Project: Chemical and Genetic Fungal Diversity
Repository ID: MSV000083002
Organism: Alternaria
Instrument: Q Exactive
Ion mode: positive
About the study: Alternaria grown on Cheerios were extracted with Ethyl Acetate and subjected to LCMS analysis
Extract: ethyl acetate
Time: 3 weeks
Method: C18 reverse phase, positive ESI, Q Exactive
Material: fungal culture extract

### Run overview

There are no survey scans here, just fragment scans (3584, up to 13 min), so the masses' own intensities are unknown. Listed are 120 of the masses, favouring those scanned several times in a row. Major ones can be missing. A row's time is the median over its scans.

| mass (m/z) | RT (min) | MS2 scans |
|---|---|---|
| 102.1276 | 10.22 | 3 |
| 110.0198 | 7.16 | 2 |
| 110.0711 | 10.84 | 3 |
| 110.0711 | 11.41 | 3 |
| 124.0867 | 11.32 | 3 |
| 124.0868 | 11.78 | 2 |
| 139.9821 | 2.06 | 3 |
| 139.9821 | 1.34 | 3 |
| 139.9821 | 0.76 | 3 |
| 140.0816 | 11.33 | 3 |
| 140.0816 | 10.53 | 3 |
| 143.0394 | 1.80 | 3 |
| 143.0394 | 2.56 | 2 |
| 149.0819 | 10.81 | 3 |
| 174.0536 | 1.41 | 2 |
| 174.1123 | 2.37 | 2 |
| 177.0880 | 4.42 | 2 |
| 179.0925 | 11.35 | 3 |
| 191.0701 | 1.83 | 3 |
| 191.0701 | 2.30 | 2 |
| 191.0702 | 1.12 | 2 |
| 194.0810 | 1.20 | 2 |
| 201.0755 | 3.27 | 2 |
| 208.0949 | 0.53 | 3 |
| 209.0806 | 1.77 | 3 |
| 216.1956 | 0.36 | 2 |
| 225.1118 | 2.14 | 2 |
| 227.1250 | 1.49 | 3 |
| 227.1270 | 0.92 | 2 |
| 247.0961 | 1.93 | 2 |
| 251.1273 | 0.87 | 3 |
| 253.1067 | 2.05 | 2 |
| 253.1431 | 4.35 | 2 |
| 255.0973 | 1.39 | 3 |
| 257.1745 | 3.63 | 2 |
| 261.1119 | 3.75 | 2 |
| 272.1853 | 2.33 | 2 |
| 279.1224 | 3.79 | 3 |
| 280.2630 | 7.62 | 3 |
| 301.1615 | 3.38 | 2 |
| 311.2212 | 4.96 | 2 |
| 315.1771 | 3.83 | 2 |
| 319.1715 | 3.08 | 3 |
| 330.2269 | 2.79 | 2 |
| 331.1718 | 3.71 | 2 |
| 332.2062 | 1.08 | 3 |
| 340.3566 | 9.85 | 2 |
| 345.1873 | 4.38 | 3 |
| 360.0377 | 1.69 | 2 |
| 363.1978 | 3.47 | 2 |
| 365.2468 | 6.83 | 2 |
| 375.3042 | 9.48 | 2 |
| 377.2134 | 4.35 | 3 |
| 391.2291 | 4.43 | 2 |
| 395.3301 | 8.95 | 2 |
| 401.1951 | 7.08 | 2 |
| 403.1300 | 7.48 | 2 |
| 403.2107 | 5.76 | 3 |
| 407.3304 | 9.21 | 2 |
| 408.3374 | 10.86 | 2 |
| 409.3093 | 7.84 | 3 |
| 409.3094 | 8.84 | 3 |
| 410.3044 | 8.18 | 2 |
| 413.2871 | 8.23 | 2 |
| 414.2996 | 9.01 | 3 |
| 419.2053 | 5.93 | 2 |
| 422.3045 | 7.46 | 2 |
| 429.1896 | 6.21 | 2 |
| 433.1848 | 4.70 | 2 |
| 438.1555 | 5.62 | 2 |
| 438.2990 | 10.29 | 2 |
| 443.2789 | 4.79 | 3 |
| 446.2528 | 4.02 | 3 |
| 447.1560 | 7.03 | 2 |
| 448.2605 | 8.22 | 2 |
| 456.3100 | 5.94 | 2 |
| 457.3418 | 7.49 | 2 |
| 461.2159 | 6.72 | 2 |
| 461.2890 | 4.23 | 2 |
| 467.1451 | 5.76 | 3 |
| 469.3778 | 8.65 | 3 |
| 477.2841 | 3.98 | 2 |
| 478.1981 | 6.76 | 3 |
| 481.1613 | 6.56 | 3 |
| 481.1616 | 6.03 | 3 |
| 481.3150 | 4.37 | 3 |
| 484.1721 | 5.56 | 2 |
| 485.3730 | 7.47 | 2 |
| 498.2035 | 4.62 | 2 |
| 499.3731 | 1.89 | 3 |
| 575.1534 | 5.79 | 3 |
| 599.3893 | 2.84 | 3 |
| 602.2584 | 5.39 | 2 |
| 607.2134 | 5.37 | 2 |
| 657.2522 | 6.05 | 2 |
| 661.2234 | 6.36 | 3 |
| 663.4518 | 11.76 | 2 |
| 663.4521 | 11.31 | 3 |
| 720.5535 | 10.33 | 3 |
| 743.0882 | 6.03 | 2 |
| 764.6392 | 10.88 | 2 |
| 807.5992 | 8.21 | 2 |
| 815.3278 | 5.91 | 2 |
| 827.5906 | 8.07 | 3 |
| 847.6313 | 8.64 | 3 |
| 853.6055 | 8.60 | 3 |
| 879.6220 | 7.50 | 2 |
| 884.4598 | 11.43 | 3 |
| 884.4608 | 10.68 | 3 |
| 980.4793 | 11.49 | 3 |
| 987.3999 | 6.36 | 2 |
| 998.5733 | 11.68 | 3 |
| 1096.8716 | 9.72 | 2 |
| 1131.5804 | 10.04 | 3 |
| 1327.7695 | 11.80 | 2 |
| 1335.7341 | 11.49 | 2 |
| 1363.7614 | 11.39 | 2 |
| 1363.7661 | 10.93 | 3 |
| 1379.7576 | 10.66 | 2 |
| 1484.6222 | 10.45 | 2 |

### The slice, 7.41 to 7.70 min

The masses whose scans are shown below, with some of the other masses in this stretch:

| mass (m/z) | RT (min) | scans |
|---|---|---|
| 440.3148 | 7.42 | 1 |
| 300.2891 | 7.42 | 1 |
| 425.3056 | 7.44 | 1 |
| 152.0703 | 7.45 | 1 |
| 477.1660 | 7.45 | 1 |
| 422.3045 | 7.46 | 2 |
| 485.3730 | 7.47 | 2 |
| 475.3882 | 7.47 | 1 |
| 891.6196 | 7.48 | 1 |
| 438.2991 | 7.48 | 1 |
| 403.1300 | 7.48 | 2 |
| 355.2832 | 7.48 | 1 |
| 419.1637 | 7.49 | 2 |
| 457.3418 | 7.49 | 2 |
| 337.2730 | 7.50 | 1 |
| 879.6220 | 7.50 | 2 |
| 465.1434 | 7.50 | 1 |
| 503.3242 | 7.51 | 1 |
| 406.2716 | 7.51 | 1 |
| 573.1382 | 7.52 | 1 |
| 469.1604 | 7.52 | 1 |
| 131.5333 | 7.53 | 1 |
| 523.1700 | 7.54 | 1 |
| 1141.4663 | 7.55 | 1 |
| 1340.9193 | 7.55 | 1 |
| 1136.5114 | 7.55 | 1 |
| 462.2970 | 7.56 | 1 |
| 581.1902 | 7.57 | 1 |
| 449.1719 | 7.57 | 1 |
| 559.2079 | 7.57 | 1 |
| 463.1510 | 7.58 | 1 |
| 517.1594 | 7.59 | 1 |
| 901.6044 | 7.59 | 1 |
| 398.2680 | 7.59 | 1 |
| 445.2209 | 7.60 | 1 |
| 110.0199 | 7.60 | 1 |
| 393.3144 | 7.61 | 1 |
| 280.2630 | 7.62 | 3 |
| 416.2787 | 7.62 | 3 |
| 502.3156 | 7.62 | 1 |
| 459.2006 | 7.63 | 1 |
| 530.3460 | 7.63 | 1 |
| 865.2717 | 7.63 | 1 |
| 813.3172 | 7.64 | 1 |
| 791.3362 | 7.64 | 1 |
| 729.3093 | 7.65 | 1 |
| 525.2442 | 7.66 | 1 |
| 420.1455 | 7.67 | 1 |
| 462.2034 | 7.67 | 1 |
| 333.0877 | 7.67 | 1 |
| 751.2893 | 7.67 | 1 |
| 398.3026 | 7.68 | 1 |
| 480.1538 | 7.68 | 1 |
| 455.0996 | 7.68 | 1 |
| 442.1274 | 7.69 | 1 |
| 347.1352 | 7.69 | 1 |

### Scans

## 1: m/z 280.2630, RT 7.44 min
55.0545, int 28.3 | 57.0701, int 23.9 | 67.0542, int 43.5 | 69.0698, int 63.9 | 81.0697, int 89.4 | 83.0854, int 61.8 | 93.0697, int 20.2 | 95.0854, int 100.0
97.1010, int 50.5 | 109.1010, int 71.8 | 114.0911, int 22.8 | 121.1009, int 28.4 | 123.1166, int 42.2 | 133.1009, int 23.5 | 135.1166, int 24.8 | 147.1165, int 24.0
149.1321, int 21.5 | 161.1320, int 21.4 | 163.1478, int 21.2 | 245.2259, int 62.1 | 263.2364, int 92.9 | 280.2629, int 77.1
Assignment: A weak lead: FA 18:2 amide, C18H33NO, [M+H]+. (p = 0.66).
Fragment ions: 55.0545: C4H7+ | 57.0701: C4H9+ | 67.0542: C5H7+ | 69.0698: C5H9+ | 81.0697: C6H9+ | 83.0854: C6H11+ | 93.0697: C7H9+ | 95.0854: C7H11+ | 97.1010: C7H13+ | 109.1010: C8H13+ | 114.0911: C6H12NO+ | 121.1009: C9H13+ | 123.1166: C9H15+ | 133.1009: C10H13+ | 135.1166: C10H15+ | 147.1165: C11H15+ | 149.1321: C11H17+ | 163.1478: C12H19+ | 245.2259: C18H29+ (loss of H2O + NH3) | 263.2364: C18H31O+ (loss of NH3) | 280.2629: C18H34NO+ (precursor)

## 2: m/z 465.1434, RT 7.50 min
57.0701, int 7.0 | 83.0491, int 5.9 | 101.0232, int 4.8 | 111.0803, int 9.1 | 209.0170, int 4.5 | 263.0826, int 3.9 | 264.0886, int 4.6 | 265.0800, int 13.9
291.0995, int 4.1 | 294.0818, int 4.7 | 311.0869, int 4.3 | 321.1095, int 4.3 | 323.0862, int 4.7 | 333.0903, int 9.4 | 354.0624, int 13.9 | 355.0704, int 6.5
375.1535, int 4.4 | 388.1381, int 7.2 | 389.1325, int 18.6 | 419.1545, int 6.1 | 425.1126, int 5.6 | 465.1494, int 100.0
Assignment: By mass alone: 111.0803 C7H11O+, 101.0232 C4H5O3+, 83.0491 C5H7O+, 57.0701 C4H9+.

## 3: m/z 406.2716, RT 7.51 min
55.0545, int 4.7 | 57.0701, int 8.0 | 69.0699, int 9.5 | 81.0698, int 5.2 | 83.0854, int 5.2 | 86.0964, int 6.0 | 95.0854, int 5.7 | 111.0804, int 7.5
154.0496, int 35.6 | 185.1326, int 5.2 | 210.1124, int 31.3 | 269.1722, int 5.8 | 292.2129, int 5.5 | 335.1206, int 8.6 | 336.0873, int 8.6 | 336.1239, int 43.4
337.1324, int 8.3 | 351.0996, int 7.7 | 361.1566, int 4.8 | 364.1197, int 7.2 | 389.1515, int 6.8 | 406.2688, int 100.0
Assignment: By mass alone: 154.0496 C7H8NO3+, 111.0804 C7H11O+, 95.0854 C7H11+, 86.0964 C5H12N+, 83.0854 C6H11+, 81.0698 C6H9+, 69.0699 C5H9+, 57.0701 C4H9+, 55.0545 C4H7+.

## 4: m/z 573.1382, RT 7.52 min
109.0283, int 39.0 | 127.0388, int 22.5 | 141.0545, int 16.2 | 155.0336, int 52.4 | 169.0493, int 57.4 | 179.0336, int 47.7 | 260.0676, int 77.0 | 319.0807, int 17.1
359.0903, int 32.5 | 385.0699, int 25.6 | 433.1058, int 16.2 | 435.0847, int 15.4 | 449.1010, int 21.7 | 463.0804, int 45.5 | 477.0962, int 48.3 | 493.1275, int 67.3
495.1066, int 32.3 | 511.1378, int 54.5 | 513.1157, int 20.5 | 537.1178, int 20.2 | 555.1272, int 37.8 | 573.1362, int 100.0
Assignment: Likely Xanthoquinodin A1, COC(=O)C12Oc3cc4c(c(O)c3C(O)=C1C(=O)CCC2O)C1C=CC2(C4)C(=O)c3cc(C)cc(O)c3C(O)=C2C1=O or a close isomer (C31H24O11, [M+H]+). (p = 0.83).
Fragment ions: 109.0283: C6H5O2+ | 127.0388: C6H7O3+ | 141.0545: C7H9O3+ | 155.0336: C7H7O4+ | 169.0493: C8H9O4+ | 179.0336: C9H7O4+ | 260.0676: C14H12O5+• | 319.0807: C16H15O7+ | 359.0903: C22H15O5+ | 385.0699: C23H13O6+ | 433.1058: C28H17O5+ | 435.0847: C27H15O6+ | 449.1010: C28H17O6+ | 463.0804: C28H15O7+ | 477.0962: C29H17O7+ | 493.1275: C30H21O7+ (loss of CH4O4) | 495.1066: C29H19O8+ (loss of C2H6O3) | 511.1378: C30H23O8+ (loss of CH2O3) | 513.1157: C29H21O9+ (loss of C2H4O2) | 537.1178: C31H21O9+ (loss of 2 H2O) | 555.1272: C31H23O10+ (loss of H2O) | 573.1362: C31H25O11+ (precursor)
Possible structures for C31H24O11 [M+H]+ (probability): Xanthoquinodin A1, COC(=O)C12Oc3cc4c(c(O)c3C(O)=C1C(=O)CCC2O)C1C=CC2(C4)C(=O)c3cc(C)cc(O)c3C(O)=C2C1=O (0.32) | Xanthoquinodin B9, COC(=O)C12Oc3c(c(O)cc4c3C3C=CC5(C4)C(=O)c4cc(C)cc(O)c4C(O)=C5C3=O)C(O)=C1C(=O)CCC2O (0.05) | something else (0.63)

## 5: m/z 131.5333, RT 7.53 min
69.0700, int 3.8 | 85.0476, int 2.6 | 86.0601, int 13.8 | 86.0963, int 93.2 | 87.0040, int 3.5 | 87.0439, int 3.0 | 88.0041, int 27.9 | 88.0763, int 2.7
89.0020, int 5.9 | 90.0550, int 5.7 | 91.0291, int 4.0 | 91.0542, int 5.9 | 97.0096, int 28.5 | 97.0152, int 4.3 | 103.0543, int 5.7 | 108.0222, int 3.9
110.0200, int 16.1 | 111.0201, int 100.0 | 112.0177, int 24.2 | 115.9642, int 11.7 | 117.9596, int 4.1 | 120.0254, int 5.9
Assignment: No annotation.

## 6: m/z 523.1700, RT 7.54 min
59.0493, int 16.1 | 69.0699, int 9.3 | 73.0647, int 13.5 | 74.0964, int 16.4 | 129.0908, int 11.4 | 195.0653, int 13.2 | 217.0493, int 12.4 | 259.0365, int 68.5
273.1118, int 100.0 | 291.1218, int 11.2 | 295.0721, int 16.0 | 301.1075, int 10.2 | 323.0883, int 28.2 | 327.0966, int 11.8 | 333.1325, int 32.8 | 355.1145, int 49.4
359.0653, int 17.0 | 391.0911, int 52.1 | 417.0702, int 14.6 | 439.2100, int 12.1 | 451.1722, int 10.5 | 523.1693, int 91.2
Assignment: By mass alone: 129.0908 C7H13O2+, 74.0964 C4H12N+, 73.0647 C4H9O+, 69.0699 C5H9+, 59.0493 C3H7O+.

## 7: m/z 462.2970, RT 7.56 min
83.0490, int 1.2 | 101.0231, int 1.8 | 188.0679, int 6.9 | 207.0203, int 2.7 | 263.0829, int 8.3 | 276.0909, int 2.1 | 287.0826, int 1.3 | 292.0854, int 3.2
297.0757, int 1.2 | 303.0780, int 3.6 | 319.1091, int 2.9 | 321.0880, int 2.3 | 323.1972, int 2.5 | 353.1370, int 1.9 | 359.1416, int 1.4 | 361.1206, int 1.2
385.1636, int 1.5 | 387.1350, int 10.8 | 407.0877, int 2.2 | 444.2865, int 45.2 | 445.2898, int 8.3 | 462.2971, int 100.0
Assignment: Composition C28H41NNaO3+; not identified further. Another ion of the same compound would help confirm this. (p = 0.97).
Fragment ions: 101.0231: C4H5O3+ | 188.0679: C9H11NNaO2+ | 323.1972: C20H28NaO2+ | 444.2865: C28H39NNaO2+ (loss of H2O) | 462.2971: C28H41NNaO3+ (precursor)

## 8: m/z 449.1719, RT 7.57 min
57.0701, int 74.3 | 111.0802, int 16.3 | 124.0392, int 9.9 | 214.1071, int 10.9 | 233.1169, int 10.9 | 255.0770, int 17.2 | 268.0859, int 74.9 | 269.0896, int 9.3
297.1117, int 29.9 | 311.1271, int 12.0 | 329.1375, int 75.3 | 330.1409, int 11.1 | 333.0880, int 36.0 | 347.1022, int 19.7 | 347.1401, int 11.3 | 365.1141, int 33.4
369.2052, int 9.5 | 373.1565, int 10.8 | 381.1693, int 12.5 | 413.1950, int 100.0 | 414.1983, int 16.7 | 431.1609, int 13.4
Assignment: Mass differences fit H2O to 431.1609, HCl to 413.1950. By mass alone: 124.0392 C6H6NO2+, 111.0802 C7H11O+, 57.0701 C4H9+.

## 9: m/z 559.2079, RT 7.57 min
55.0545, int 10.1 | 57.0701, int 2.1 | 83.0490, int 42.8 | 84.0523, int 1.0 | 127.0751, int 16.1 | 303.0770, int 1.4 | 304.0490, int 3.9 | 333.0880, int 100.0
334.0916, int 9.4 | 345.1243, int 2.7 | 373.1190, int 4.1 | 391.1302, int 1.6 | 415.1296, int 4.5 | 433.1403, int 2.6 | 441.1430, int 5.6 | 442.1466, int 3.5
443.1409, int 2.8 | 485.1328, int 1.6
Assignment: By mass alone: 127.0751 C7H11O2+, 83.0490 C5H7O+, 55.0545 C4H7+.

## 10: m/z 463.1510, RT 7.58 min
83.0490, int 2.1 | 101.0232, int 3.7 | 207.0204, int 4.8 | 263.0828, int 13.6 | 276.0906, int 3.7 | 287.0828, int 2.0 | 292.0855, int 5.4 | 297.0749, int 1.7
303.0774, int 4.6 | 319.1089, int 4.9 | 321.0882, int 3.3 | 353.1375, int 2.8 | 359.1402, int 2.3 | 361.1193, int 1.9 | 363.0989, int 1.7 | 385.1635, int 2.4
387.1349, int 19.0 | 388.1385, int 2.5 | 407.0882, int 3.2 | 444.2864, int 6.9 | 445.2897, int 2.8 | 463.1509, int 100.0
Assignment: Mass differences fit C4H8 to 407.0882. By mass alone: 101.0232 C4H5O3+, 83.0490 C5H7O+.

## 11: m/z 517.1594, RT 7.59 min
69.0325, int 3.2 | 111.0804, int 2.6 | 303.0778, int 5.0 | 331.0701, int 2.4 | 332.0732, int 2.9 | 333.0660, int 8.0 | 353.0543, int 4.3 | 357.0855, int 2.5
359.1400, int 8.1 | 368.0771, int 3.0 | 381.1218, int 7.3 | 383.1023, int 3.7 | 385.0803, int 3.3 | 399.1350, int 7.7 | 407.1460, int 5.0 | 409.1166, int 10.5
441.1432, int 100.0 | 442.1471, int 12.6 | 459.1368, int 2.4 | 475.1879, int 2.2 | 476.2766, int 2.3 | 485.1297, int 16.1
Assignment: Likely formula C25H31ClO8 ([M+Na]+, ion C25H31ClNaO8+). (p = 0.99).
Fragment ions: 303.0778: C17H16ClO3+ | 353.0543: C18H15ClNaO4+ | 359.1400: C21H24ClO3+ | 381.1218: C21H23ClNaO3+ | 399.1350: C23H24ClO4+ | 409.1166: C22H23ClNaO4+ | 441.1432: C23H27ClNaO5+ (loss of C2H4O3)

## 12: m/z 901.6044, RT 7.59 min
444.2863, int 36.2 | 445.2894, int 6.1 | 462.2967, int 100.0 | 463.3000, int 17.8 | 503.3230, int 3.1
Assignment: Likely formula C28H41NO3 ([2M+Na]+, ion C56H82N2NaO6+). Another ion of the same compound would help confirm this. (p = 0.91).
Fragment ions: 444.2863: C28H39NNaO2+ | 462.2967: C28H41NNaO3+

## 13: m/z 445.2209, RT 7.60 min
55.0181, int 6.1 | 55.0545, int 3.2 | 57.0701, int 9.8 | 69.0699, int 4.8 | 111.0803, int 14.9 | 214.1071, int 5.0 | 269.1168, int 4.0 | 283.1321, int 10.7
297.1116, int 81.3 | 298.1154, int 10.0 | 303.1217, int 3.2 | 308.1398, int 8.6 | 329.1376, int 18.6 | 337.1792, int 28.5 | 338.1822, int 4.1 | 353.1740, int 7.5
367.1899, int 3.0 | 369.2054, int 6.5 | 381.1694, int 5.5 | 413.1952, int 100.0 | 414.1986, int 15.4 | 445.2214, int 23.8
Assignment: Likely formula C25H32O7 ([M+H]+, ion C25H33O7+). (p = 0.79).
Fragment ions: 55.0181: C3H3O+ | 57.0701: C4H9+ | 69.0699: C5H9+ | 111.0803: C7H11O+ | 269.1168: C17H17O3+ | 283.1321: C18H19O3+ | 297.1116: C18H17O4+ | 329.1376: C19H21O5+ | 337.1792: C22H25O3+ | 353.1740: C22H25O4+ (loss of C3H8O3) | 369.2054: C23H29O4+ (loss of C2H4O3) | 381.1694: C23H25O5+ | 413.1952: C24H29O6+ (loss of CH4O) | 445.2214: C25H33O7+ (precursor)

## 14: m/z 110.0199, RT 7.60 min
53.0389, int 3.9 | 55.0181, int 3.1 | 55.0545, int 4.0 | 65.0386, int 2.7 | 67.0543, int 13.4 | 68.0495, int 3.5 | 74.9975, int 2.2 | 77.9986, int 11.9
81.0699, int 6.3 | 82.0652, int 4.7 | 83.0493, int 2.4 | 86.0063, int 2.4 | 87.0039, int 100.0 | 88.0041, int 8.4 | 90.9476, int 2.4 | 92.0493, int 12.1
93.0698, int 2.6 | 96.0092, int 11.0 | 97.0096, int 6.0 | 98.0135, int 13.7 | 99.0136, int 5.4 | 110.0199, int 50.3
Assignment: Reads as inorganic or metal-containing ion. This scan alone may not settle the call. (p = 0.89)

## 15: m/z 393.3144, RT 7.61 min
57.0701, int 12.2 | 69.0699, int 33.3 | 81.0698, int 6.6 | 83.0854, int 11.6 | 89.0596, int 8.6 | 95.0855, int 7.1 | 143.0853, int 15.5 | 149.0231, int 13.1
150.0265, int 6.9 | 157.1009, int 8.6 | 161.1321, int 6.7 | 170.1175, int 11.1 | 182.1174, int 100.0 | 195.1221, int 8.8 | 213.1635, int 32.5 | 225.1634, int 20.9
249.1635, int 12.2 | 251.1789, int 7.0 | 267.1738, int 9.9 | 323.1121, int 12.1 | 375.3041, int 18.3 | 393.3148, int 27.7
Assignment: Composition C28H41O+; not identified further. This scan alone may not settle the call. (p = 0.95).
Fragment ions: 57.0701: C4H9+ | 69.0699: C5H9+ | 81.0698: C6H9+ | 83.0854: C6H11+ | 95.0855: C7H11+ | 143.0853: C11H11+ | 157.1009: C12H13+ | 161.1321: C12H17+ | 213.1635: C16H21+ | 225.1634: C17H21+ | 249.1635: C19H21+ | 251.1789: C19H23+ | 267.1738: C19H23O+ | 375.3041: C28H39+ (loss of H2O) | 393.3148: C28H41O+ (precursor)

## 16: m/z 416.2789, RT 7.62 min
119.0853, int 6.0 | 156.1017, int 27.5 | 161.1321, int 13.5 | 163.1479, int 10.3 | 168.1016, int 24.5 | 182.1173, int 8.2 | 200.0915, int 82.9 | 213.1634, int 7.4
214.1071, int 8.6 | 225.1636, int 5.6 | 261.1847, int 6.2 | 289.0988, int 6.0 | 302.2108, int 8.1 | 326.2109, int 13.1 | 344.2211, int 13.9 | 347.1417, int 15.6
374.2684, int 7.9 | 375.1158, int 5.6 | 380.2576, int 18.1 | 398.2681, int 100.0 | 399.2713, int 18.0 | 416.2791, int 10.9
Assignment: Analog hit: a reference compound | CCC(C)c1c(O)c(C(=O)C2C3C(C)CC(C)CC3C=CC2C2(C)OC2C)c(O)n1C | [M+H]+ | delta -14.0157 | -CH2. Ion C25H38NO4+, neutral C25H37NO4. Suggests one CH2 fewer (demethylated form or lower homolog). The scaffold is a hypothesis.
Fragment ions: 119.0853: C9H11+ | 156.1017: C8H14NO2+ | 161.1321: C12H17+ | 163.1479: C12H19+ | 168.1016: C9H14NO2+ | 182.1173: C10H16NO2+ | 200.0915: C9H14NO4+ | 213.1634: C16H21+ | 214.1071: C10H16NO4+ | 225.1636: C17H21+ | 261.1847: C17H25O2+ | 302.2108: C19H28NO2+ | 326.2109: C21H28NO2+ (loss of C4H10O2) | 344.2211: C21H30NO3+ (loss of C4H8O) | 374.2684: C23H36NO3+ (loss of C2H2O) | 380.2576: C25H34NO2+ (loss of 2 H2O) | 398.2681: C25H36NO3+ (loss of H2O) | 416.2791: C25H38NO4+ (precursor)

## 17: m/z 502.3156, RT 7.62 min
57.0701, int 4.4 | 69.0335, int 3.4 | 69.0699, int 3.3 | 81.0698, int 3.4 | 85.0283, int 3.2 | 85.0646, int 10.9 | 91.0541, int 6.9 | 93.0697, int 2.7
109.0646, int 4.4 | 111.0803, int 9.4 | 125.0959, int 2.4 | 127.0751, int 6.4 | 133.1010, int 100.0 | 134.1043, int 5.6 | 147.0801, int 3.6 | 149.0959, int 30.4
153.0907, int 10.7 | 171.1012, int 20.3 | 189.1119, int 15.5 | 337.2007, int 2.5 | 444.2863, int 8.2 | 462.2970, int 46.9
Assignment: [M+NH4]+ of C29H40O6, probably CCCc1ccc(C2OC(C(O)CO)C3OC(c4ccc(CCC)cc4)OC(CCC)C3O2)cc1. (p = 0.80). Likely class: Benzene and substituted derivatives.
Fragment ions: 57.0701: C4H9+ | 85.0646: C5H9O+ | 91.0541: C7H7+ benzyl/tropylium | 109.0646: C7H9O+ | 111.0803: C7H11O+ | 127.0751: C7H11O2+ | 133.1010: C10H13+ | 149.0959: C10H13O+ | 153.0907: C9H13O2+ | 171.1012: C9H15O3+ | 189.1119: C9H17O4+ | 462.2970: C27H42O6+•
Possible structures for C29H40O6 [M+NH4]+ (probability): CCCc1ccc(C2OC(C(O)CO)C3OC(c4ccc(CCC)cc4)OC(CCC)C3O2)cc1 (0.80) | something else (0.20)

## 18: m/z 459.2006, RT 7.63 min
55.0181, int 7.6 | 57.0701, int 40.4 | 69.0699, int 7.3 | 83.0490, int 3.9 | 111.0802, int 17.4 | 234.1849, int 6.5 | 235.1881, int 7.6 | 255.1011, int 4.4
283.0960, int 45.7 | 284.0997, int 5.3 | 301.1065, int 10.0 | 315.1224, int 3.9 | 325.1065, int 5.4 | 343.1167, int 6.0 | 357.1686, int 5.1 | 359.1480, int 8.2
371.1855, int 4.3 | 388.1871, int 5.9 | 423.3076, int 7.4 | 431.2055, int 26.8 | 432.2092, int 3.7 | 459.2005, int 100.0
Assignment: Likely formula C25H30O8 ([M+H]+, ion C25H31O8+). (p = 0.80).
Fragment ions: 55.0181: C3H3O+ | 57.0701: C4H9+ | 69.0699: C5H9+ | 83.0490: C5H7O+ | 111.0802: C7H11O+ | 255.1011: C16H15O3+ | 283.0960: C17H15O4+ | 301.1065: C17H17O5+ | 315.1224: C18H19O5+ | 325.1065: C19H17O5+ | 343.1167: C19H19O6+ | 357.1686: C21H25O5+ | 359.1480: C20H23O6+ | 371.1855: C22H27O5+ (loss of C3H4O3) | 388.1871: C22H28O6+• | 431.2055: C24H31O7+ (loss of CO) | 459.2005: C25H31O8+ (precursor)

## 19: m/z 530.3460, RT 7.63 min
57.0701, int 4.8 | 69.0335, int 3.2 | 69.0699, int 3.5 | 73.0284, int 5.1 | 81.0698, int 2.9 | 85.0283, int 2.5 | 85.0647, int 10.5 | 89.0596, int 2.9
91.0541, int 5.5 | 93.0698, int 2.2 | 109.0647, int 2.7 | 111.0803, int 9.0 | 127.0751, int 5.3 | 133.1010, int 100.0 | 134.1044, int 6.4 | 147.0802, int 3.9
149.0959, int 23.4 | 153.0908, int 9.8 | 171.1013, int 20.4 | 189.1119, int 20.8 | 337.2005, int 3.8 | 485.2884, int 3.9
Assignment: Likely formula C31H44O6 ([M+NH4]+, ion C31H48NO6+). (p = 0.89).
Fragment ions: 57.0701: C4H9+ | 73.0284: C3H5O2+ | 85.0647: C5H9O+ | 91.0541: C7H7+ | 111.0803: C7H11O+ | 127.0751: C7H11O2+ | 133.1010: C10H13+ | 149.0959: C10H13O+ | 153.0908: C9H13O2+ | 171.1013: C9H15O3+ | 189.1119: C9H17O4+

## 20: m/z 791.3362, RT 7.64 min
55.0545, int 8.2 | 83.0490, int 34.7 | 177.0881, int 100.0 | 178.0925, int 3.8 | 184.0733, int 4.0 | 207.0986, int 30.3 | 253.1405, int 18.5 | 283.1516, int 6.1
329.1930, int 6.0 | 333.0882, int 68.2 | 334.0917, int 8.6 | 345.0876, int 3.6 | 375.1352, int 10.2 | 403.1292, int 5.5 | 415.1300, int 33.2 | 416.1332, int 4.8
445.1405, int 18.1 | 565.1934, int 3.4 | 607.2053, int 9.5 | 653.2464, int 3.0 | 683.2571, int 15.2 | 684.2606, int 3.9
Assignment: By mass alone: 83.0490 C5H7O+, 55.0545 C4H7+.

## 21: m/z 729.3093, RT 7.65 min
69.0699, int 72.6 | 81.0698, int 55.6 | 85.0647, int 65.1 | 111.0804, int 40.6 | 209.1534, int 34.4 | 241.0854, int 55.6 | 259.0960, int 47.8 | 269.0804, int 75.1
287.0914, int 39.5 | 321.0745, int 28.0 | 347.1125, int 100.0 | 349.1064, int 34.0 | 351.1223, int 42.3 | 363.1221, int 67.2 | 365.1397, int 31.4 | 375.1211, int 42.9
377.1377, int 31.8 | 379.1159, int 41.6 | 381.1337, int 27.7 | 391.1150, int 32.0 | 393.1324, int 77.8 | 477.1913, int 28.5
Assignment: Ion formula probably C38H49O14+. (p = 0.59).
Fragment ions: 69.0699: C5H9+ | 81.0698: C6H9+ | 85.0647: C5H9O+ | 111.0804: C7H11O+ | 209.1534: C13H21O2+ | 241.0854: C15H13O3+ | 259.0960: C15H15O4+ | 269.0804: C16H13O4+ | 287.0914: C16H15O5+ | 321.0745: C19H13O5+ | 347.1125: C18H19O7+ | 349.1064: C21H17O5+ | 351.1223: C21H19O5+ | 363.1221: C22H19O5+ | 375.1211: C23H19O5+ | 377.1377: C23H21O5+ | 379.1159: C22H19O6+ | 381.1337: C22H21O6+ | 393.1324: C23H21O6+ | 477.1913: C28H29O7+

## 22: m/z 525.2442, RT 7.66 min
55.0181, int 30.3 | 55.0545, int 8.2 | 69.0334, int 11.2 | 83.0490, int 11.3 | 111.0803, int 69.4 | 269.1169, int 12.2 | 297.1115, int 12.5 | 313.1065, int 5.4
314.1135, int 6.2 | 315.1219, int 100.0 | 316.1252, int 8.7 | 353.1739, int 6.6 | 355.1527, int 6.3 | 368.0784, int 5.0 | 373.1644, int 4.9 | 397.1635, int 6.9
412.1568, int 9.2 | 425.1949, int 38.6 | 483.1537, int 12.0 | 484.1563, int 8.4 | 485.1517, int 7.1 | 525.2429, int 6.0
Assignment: Ion formula probably C28H38NaO8+. (p = 0.58).
Fragment ions: 55.0181: C3H3O+ | 55.0545: C4H7+ | 69.0334: C4H5O+ | 83.0490: C5H7O+ | 111.0803: C7H11O+ | 269.1169: C17H17O3+ | 297.1115: C18H17O4+ | 313.1065: C18H17O5+ | 315.1219: C18H19O5+ | 353.1739: C22H25O4+ | 355.1527: C21H23O5+ | 373.1644: C21H25O6+ | 397.1635: C23H25O6+ | 425.1949: C25H29O6+ | 525.2429: C28H38NaO8+ (precursor)

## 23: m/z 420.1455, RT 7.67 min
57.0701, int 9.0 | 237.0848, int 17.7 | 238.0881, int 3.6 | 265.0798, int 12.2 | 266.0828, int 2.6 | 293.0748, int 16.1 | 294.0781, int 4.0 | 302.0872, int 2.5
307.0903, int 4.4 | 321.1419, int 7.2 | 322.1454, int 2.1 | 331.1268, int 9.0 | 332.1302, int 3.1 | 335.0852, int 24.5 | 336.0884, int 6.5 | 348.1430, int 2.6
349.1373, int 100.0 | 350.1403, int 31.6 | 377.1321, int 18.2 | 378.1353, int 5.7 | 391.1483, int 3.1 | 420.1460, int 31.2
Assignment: By mass alone: 57.0701 C4H9+.

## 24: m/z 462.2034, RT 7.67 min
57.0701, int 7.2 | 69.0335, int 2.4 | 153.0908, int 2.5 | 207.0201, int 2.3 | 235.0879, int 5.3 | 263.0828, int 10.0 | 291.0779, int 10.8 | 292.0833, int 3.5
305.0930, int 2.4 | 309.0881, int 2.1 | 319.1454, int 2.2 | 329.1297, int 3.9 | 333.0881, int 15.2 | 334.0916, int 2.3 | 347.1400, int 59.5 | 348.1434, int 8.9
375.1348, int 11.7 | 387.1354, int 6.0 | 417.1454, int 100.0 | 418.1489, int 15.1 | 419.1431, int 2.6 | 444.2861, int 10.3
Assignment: Ranked ion formulas (unconfirmed): C24H33NO6P+, score 0.17. Mass differences fit C2H7N to 417.1454. By mass alone: 57.0701 C4H9+.

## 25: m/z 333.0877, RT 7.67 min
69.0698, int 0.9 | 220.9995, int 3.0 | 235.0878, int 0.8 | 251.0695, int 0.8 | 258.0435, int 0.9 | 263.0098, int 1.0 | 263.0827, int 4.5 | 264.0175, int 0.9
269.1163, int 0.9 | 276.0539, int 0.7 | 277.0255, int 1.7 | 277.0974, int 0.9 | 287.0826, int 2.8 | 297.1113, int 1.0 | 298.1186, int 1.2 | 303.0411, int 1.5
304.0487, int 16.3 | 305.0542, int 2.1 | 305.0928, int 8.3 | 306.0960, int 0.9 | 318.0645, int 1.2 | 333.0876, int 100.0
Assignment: Reads as metal adduct ion. (p = 0.68)

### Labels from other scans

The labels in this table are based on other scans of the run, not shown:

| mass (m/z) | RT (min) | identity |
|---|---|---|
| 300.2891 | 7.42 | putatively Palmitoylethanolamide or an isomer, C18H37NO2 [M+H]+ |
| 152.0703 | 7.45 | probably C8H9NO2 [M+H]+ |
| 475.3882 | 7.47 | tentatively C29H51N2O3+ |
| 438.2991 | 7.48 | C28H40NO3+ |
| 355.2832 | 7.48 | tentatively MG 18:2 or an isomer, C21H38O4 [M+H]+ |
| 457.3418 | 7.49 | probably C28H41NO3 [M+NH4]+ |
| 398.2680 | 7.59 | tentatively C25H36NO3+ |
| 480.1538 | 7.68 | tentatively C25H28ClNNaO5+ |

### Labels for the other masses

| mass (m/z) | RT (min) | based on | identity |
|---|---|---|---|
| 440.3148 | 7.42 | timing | probably [M+H]+ of the molecule that gives 457.3418 (C28H41NO3) |
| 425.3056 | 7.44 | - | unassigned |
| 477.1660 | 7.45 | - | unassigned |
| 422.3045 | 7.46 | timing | probably [M+H-H2O]+ of the molecule that gives 457.3418 (C28H41NO3) |
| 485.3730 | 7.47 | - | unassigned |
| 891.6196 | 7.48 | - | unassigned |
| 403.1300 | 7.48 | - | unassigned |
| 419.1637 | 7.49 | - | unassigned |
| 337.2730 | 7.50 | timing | probably [M+H-H2O]+ of the molecule that gives 355.2832 (tentatively MG 18:2 or an isomer) |
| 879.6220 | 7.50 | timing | probably [2M+H]+ of the molecule that gives 457.3418 (C28H41NO3) |
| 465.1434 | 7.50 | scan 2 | unassigned |
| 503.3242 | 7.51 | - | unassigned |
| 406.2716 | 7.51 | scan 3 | unassigned |
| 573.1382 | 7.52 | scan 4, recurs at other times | likely Xanthoquinodin A1 or an isomer, C31H24O11 [M+H]+ (perhaps background, or a peak's tail) |
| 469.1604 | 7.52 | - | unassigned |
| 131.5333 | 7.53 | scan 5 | unassigned |
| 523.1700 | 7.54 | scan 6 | unassigned |
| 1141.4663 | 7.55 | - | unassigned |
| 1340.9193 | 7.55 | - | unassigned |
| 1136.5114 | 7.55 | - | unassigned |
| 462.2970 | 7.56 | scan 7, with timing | probably [M+Na]+ of the molecule that gives 457.3418 (C28H41NO3) |
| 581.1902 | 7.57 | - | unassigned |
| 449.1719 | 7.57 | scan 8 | unassigned |
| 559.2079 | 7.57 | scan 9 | unassigned |
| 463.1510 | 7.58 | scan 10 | unassigned |
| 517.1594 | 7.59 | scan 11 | probably C25H31ClO8 [M+Na]+ |
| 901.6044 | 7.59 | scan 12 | probably C28H41NO3 [2M+Na]+ |
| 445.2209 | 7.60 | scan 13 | probably C25H32O7 [M+H]+ |
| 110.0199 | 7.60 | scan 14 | probably an inorganic or metal-containing ion |
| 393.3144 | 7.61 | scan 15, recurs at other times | probably C28H41O+ (perhaps background, or a peak's tail) |
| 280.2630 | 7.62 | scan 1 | tentatively FA 18:2 amide, C18H33NO [M+H]+ |
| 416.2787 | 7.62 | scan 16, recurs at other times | probably C25H37NO4 [M+H]+ (perhaps background, or a peak's tail) |
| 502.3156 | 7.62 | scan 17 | likely CCCc1ccc(C2OC(C(O)CO)C3OC(c4ccc(CCC)cc4)OC(CCC)C3O2)cc1, C29H40O6 [M+NH4]+ |
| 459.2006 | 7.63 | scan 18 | probably C25H30O8 [M+H]+ |
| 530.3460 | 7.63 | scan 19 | probably C31H44O6 [M+NH4]+ |
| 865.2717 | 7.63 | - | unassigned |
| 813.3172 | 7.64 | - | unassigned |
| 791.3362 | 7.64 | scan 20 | unassigned |
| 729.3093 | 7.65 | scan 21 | tentatively C38H49O14+ |
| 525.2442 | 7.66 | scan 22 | tentatively C28H38NaO8+ |
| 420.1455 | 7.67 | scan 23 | unassigned |
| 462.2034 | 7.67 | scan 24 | unassigned |
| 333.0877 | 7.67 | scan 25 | probably a metal adduct ion |
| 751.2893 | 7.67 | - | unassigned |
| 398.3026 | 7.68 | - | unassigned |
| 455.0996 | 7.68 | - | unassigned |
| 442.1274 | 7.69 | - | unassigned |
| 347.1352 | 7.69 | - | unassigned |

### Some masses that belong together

- At 7.48 min, 2 masses probably come from one molecule, tentatively MG 18:2 or an isomer (C21H38O4): 355.2832 [M+H]+ and 337.2730 [M+H-H2O]+.
- At 7.49 min, 5 masses probably come from one molecule, C28H41NO3: 457.3418 [M+NH4]+, 440.3148 [M+H]+, 462.2970 [M+Na]+, 422.3045 [M+H-H2O]+ and 879.6220 [2M+H]+.